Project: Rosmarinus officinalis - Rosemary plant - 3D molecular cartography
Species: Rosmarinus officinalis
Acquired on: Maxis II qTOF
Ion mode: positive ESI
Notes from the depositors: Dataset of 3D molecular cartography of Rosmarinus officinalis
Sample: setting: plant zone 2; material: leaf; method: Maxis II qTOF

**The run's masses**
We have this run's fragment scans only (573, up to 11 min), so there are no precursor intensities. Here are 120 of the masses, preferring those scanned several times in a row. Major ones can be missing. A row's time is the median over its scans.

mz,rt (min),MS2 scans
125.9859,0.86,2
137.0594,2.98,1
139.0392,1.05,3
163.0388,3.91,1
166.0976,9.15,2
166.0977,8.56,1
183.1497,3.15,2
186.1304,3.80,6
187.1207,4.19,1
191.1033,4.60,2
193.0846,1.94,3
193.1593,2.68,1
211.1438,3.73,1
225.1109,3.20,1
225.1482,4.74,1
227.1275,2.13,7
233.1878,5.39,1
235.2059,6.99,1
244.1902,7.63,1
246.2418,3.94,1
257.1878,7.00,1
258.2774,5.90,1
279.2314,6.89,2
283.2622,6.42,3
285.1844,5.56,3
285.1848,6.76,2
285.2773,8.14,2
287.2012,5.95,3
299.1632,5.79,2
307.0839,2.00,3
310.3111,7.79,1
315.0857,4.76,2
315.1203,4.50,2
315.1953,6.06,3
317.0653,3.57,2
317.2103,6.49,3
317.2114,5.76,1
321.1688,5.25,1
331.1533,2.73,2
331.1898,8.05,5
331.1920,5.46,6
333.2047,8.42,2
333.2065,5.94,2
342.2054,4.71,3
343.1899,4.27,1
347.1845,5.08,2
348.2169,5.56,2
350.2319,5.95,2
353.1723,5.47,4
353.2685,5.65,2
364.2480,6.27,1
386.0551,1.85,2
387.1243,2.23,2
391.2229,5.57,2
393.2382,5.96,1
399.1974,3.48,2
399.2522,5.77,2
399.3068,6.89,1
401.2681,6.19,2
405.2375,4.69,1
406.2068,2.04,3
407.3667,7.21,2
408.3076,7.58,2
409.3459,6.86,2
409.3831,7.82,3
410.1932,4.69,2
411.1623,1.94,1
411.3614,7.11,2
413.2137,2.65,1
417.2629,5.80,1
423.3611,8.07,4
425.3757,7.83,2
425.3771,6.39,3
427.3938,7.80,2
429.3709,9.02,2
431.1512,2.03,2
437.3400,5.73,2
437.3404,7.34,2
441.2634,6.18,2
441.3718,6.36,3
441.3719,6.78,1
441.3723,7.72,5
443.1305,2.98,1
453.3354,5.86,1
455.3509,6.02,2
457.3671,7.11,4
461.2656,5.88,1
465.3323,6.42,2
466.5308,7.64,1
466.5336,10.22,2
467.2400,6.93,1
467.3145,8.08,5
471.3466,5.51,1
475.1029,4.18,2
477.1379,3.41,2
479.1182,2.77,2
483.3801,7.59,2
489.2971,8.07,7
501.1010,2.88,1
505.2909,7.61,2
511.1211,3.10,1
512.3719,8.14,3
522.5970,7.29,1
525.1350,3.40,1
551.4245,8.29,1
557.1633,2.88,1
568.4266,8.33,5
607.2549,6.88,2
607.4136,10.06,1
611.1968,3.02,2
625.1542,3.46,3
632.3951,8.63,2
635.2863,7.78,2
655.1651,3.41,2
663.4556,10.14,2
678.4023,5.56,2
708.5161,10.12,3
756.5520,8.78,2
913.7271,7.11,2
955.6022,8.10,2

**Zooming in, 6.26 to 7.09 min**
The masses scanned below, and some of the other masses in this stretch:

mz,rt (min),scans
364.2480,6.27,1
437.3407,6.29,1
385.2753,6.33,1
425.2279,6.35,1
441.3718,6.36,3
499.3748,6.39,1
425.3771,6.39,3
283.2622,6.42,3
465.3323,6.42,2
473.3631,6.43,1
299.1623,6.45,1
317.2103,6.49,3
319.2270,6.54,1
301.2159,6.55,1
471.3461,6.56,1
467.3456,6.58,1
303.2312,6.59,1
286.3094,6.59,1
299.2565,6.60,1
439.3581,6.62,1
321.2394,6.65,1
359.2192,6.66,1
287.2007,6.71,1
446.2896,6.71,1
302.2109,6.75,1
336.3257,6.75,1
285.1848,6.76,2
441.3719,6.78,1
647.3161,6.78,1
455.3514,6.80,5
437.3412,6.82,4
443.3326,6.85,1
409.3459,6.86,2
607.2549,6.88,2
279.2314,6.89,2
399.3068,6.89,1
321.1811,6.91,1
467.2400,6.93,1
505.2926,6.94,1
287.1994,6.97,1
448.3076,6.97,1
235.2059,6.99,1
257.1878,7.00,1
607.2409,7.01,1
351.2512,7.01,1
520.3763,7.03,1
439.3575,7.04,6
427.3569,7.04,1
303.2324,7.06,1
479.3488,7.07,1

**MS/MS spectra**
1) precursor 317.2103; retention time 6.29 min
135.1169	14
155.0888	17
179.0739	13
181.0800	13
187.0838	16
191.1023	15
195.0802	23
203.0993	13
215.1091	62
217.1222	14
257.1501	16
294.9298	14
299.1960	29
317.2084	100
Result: Composition C20H29O3+; not identified further. This scan alone may not settle the call. Much of the strong signal is not assigned to this ion.

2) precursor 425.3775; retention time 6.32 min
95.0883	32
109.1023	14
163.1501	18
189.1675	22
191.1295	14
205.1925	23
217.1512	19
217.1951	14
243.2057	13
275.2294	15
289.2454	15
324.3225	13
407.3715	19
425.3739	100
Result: Composition C30H49O+; not identified further. This scan alone may not settle the call. Much of the strong signal is not assigned to this ion.

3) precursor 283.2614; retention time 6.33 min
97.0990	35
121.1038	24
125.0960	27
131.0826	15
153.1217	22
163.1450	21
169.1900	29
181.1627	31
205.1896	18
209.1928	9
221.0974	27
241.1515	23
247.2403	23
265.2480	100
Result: Tentative composition C18H35O2+. Much of the strong signal is not assigned to this ion.

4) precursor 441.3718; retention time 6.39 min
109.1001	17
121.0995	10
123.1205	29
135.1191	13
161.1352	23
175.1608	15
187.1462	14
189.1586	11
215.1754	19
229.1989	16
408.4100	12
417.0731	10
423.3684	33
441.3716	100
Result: Composition C30H49O2+; not identified further. Much of the strong signal is not assigned to this ion.

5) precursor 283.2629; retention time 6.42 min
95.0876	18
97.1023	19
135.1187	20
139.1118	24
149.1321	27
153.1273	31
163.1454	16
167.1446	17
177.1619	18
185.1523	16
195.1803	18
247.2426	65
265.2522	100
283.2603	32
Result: Composition C18H35O2+; not identified further.
Peaks:
  97.1023 C7H13+
  139.1118 C9H15O+
  149.1321 C11H17+
  153.1273 C10H17O+
  185.1523 C11H21O2+ (C7H14 lost)
  247.2426 C18H31+ (2 H2O lost)
  265.2522 C18H33O+ (H2O lost)
  283.2603 C18H35O2+ (precursor)

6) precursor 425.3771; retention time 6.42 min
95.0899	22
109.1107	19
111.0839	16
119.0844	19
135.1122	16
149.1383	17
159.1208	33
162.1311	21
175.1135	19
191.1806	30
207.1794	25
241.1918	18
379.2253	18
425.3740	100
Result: Composition C30H49O+; not identified further. This scan alone may not settle the call. Much of the strong signal is not assigned to this ion.

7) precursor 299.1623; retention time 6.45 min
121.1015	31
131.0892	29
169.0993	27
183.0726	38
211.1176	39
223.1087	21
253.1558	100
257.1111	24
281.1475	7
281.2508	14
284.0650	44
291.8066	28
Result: Precursor loses CH2O2 to 253.1558. Low-mass fragments fit 121.1015 C9H13+.

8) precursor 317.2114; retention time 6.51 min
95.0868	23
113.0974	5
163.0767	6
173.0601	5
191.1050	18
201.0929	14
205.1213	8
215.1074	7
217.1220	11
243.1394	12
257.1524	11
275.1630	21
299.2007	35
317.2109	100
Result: C20H29O3+; most likely C20H28O3 as [M+H]+. No structure assigned.
Possible structures for C20H28O3 [M+H]+ (probability):
  11-Hydroxysugiol, CC(C)c1cc2c(c(O)c1O)C1(C)CCCC(C)(C)C1CC2=O 0.08
  CC(C)c1cc2c(c(O)c1O)CCC1C(C)(C)CC(=O)CC21C 0.04
  none of these 0.88
Peaks:
  173.0601 C11H9O2+
  191.1050 C12H15O2+
  205.1213 C13H17O2+
  215.1074 C14H15O2+
  217.1220 C14H17O2+
  243.1394 C16H19O2+ (C4H10O lost)
  257.1524 C17H21O2+ (C3H8O lost)
  275.1630 C17H23O3+ (C3H6 lost)
  299.2007 C20H27O2+ (H2O lost)
  317.2109 C20H29O3+ (precursor)

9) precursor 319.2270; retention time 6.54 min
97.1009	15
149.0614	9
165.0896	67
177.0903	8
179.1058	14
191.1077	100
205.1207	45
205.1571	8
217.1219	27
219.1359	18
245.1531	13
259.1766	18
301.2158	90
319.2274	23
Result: Composition C20H31O3+; not identified further.
Peaks:
  97.1009 C7H13+
  165.0896 C10H13O2+
  177.0903 C11H13O2+
  179.1058 C11H15O2+
  191.1077 C12H15O2+
  205.1207 C13H17O2+
  205.1571 C14H21O+
  217.1219 C14H17O2+
  219.1359 C14H19O2+
  245.1531 C16H21O2+ (C4H10O lost)
  301.2158 C20H29O2+ (H2O lost)
  319.2274 C20H31O3+ (precursor)

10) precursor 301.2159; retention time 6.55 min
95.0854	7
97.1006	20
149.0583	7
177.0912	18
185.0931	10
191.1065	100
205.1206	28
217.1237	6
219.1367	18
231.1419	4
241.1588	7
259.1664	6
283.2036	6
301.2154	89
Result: Composition C20H29O2+; not identified further. Likely class: Prenol lipids.
Peaks:
  95.0854 C7H11+
  97.1006 C7H13+
  149.0583 C9H9O2+
  177.0912 C11H13O2+
  191.1065 C12H15O2+
  205.1206 C13H17O2+ (C7H12 lost)
  217.1237 C14H17O2+ (C6H12 lost)
  219.1367 C14H19O2+ (C6H10 lost)
  241.1588 C17H21O+ (C3H8O lost)
  259.1664 C17H23O2+ (C3H6 lost)
  283.2036 C20H27O+ (H2O lost)
  301.2154 C20H29O2+ (precursor)

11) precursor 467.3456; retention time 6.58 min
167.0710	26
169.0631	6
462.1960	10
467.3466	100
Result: Tentative composition C29H48NaO3+. Another ion of the same compound would help confirm this.
Peaks:
  167.0710 C9H11O3+
  467.3466 C29H48NaO3+ (precursor)

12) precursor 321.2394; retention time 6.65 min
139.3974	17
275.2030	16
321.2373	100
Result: Tentative composition C18H34NaO3+. Another ion of the same compound would help confirm this.

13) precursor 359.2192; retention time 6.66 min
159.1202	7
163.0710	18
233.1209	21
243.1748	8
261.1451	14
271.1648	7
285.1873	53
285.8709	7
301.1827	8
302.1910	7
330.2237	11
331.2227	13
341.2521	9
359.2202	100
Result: Composition C22H31O4+; not identified further. This scan alone may not settle the call.

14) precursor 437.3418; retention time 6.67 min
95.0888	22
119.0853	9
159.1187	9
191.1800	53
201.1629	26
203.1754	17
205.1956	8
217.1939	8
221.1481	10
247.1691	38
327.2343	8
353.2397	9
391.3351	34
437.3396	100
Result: Composition C30H45O2+; not identified further. Likely class: Prenol lipids.
Peaks:
  119.0853 C9H11+
  191.1800 C14H23+
  201.1629 C15H21+
  205.1956 C15H25+
  217.1939 C16H25+
  247.1691 C16H23O2+
  391.3351 C29H43+ (CH2O2 lost)
  437.3396 C30H45O2+ (precursor)

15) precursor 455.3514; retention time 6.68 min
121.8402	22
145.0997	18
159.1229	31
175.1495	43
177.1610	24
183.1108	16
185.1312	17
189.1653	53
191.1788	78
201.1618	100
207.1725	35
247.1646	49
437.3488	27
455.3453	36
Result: Composition C30H47O3+; not identified further.

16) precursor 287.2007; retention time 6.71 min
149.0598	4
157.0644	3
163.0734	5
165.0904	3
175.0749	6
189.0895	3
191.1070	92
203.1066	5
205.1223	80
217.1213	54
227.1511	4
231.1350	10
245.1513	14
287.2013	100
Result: Composition C19H27O2+; not identified further.
Peaks:
  149.0598 C9H9O2+
  163.0734 C10H11O2+
  175.0749 C11H11O2+
  191.1070 C12H15O2+ (C7H12 lost)
  203.1066 C13H15O2+ (C6H12 lost)
  205.1223 C13H17O2+ (C6H10 lost)
  217.1213 C14H17O2+ (C5H10 lost)
  245.1513 C16H21O2+ (C3H6 lost)
  287.2013 C19H27O2+ (precursor)

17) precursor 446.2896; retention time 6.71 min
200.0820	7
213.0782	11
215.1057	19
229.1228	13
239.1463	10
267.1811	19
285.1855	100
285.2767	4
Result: Tentative composition C26H40NO5+.
Peaks:
  215.1057 C14H15O2+
  229.1228 C15H17O2+
  285.1855 C19H25O2+

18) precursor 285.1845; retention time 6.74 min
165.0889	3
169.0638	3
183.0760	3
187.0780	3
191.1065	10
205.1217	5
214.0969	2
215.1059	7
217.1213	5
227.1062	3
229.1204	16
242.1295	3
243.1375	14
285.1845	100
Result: Composition C19H25O2+; not identified further.
Peaks:
  169.0638 C12H9O+
  191.1065 C12H15O2+ (C7H10 lost)
  205.1217 C13H17O2+ (C6H8 lost)
  215.1059 C14H15O2+ (C5H10 lost)
  217.1213 C14H17O2+ (C5H8 lost)
  227.1062 C15H15O2+ (C4H10 lost)
  229.1204 C15H17O2+ (C4H8 lost)
  243.1375 C16H19O2+ (C3H6 lost)
  285.1845 C19H25O2+ (precursor)

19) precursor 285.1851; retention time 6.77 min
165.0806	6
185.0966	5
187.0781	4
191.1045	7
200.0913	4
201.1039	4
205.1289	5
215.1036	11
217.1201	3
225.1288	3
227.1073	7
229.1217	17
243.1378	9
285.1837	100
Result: Composition C19H25O2+; not identified further.
Peaks:
  185.0966 C13H13O+
  191.1045 C12H15O2+ (C7H10 lost)
  217.1201 C14H17O2+ (C5H8 lost)
  225.1288 C16H17O+ (C3H8O lost)
  227.1073 C15H15O2+ (C4H10 lost)
  229.1217 C15H17O2+ (C4H8 lost)
  243.1378 C16H19O2+ (C3H6 lost)
  285.1837 C19H25O2+ (precursor)

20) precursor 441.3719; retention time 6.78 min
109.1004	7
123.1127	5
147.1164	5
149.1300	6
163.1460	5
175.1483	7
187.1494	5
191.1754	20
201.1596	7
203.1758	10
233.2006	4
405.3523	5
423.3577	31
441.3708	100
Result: Composition C30H49O2+; not identified further.

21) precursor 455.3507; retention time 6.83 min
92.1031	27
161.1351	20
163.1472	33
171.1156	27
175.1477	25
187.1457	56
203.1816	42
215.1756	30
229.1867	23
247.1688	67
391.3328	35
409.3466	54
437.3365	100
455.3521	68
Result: Composition C30H47O3+; not identified further.
Peaks:
  163.1472 C12H19+
  171.1156 C13H15+
  175.1477 C13H19+
  247.1688 C16H23O2+
  391.3328 C29H43+ (CH2O2 + H2O lost)
  409.3466 C29H45O+ (CH2O2 lost)
  437.3365 C30H45O2+ (H2O lost)
  455.3521 C30H47O3+ (precursor)

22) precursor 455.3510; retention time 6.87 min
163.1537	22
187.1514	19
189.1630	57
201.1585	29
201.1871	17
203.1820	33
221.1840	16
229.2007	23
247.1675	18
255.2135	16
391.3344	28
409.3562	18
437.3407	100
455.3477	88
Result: Composition C30H47O3+; not identified further.

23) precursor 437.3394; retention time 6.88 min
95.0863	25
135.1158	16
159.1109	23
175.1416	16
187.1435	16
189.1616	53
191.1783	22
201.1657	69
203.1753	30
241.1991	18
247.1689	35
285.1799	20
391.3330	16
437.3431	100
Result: Composition C30H45O2+; not identified further.

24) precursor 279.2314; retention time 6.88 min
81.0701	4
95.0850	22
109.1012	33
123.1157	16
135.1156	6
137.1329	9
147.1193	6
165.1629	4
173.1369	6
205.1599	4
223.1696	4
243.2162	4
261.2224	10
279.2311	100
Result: Composition C18H31O2+; not identified further.
Peaks:
  81.0701 C6H9+
  95.0850 C7H11+
  109.1012 C8H13+
  123.1157 C9H15+
  135.1156 C10H15+
  137.1329 C10H17+
  165.1629 C12H21+
  205.1599 C14H21O+ (C4H10O lost)
  223.1696 C14H23O2+ (C4H8 lost)
  261.2224 C18H29O+ (H2O lost)
  279.2311 C18H31O2+ (precursor)

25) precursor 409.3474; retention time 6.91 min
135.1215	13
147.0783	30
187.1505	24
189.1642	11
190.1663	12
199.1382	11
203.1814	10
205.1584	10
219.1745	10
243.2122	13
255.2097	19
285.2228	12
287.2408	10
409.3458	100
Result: Tentative composition C29H45O+. This scan alone may not settle the call.

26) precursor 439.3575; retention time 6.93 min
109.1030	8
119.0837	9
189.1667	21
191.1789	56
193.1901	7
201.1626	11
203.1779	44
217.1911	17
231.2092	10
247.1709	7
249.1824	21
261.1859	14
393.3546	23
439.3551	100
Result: Composition C30H47O2+; not identified further. Likely class: Prenol lipids.
Possible structures for C30H48O3 [M+H-H2O]+ (probability):
  Dulcioic acid, CC1C(C(=O)O)CCC2(C)CCC3(C)C(=CCC4C5(C)CCC(O)C(C)(C)C5CCC43C)C12 0.10
  Maprounic acid b805169k075, CC1CCC2(C)CCC3(C)C(=CCC4C5(C)CCC(O)C(C)(C)C5CCC43C)C2C1C(=O)O 0.06
  CC(C)C1CCC2C3=CCC4C5(C)CCC(O)C(C)(C)C5CCC4(C)C3(C)CCC21C(=O)O 0.03
  none of these 0.81
Peaks:
  119.0837 C9H11+
  191.1789 C14H23+
  201.1626 C15H21+
  203.1779 C15H23+
  231.2092 C17H27+
  249.1824 C16H25O2+
  261.1859 C17H25O2+
  439.3551 C30H47O2+ (precursor)

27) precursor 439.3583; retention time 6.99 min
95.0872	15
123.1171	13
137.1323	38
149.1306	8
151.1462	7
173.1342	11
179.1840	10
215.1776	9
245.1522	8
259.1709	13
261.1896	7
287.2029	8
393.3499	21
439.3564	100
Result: Composition C30H47O2+; not identified further.
Peaks:
  123.1171 C9H15+
  137.1323 C10H17+
  149.1306 C11H17+
  151.1462 C11H19+
  215.1776 C16H23+
  245.1522 C16H21O2+
  259.1709 C17H23O2+
  393.3499 C29H45+ (CH2O2 lost)
  439.3564 C30H47O2+ (precursor)

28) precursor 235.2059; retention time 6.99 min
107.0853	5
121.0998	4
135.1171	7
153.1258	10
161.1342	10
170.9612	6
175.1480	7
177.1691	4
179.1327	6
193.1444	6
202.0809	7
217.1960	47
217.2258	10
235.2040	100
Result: Composition C16H27O+; not identified further.
Possible structures for C16H26O [M+H]+ (probability):
  CC(C)C1OC2CCCCC2C2=CCCCC21 0.07
  CCCC1OC2CCCCC2C2=CCCCC21 0.03
  none of these 0.90
Peaks:
  107.0853 C8H11+
  121.0998 C9H13+
  135.1171 C10H15+
  153.1258 C10H17O+ (C6H10 lost)
  175.1480 C13H19+ (C3H8O lost)
  217.1960 C16H25+ (H2O lost)
  235.2040 C16H27O+ (precursor)

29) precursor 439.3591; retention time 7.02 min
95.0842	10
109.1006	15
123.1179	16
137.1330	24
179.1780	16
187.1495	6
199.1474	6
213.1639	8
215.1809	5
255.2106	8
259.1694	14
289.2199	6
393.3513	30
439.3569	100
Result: Composition C30H47O2+; not identified further. Likely class: Prenol lipids.
Peaks:
  95.0842 C7H11+
  109.1006 C8H13+
  123.1179 C9H15+
  137.1330 C10H17+
  179.1780 C13H23+
  199.1474 C15H19+
  213.1639 C16H21+
  255.2106 C19H27+
  259.1694 C17H23O2+
  393.3513 C29H45+ (CH2O2 lost)
  439.3569 C30H47O2+ (precursor)

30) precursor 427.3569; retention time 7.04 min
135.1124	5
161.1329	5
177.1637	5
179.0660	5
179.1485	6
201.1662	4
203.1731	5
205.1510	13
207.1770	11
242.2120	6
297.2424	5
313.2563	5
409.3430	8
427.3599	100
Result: Tentative composition C29H47O2+.

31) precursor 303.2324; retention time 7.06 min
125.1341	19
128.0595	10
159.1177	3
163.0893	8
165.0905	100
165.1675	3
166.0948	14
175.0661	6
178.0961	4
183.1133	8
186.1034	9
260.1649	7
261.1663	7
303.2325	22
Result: Tentative composition C20H31O2+.
Peaks:
  165.0905 C10H13O2+
  303.2325 C20H31O2+ (precursor)

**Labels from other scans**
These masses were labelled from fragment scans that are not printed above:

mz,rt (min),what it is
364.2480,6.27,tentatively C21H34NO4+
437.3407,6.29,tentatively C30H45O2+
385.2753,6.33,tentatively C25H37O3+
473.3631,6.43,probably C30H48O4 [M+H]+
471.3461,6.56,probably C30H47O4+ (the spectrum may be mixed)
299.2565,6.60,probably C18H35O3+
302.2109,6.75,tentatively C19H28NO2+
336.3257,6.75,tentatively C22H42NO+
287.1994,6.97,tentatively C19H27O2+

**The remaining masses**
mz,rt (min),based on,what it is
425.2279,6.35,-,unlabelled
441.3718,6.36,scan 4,probably C30H49O2+ (the spectrum may be mixed)
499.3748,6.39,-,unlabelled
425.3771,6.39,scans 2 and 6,probably C30H49O+ (the spectrum may be mixed)
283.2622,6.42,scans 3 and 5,tentatively C18H35O2+ (the spectrum may be mixed)
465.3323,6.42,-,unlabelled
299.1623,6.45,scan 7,unlabelled
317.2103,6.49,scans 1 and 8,probably C20H28O3 [M+H]+
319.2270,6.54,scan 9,C20H31O3+
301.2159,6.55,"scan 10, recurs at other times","C20H29O2+ (perhaps background, or a peak's tail)"
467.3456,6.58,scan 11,tentatively C29H48NaO3+
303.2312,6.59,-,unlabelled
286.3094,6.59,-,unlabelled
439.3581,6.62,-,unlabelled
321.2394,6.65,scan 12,tentatively C18H34NaO3+
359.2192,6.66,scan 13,probably C22H31O4+
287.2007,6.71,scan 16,C19H27O2+
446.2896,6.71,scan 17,tentatively C26H40NO5+
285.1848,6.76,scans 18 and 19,C19H25O2+
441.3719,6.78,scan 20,probably C30H49O2+
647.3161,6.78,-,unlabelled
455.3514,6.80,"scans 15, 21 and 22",probably C30H47O3+
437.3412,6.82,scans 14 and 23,C30H45O2+
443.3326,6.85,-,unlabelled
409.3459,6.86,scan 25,tentatively C29H45O+
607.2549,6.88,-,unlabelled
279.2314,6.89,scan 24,C18H31O2+
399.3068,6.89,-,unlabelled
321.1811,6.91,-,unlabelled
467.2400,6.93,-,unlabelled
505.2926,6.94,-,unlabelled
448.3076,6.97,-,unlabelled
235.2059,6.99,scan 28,C16H27O+
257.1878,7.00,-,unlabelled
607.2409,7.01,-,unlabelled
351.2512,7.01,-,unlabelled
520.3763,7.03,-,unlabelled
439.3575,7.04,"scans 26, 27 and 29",C30H47O2+
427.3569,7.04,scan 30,tentatively C29H47O2+
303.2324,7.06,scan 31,tentatively C20H31O2+
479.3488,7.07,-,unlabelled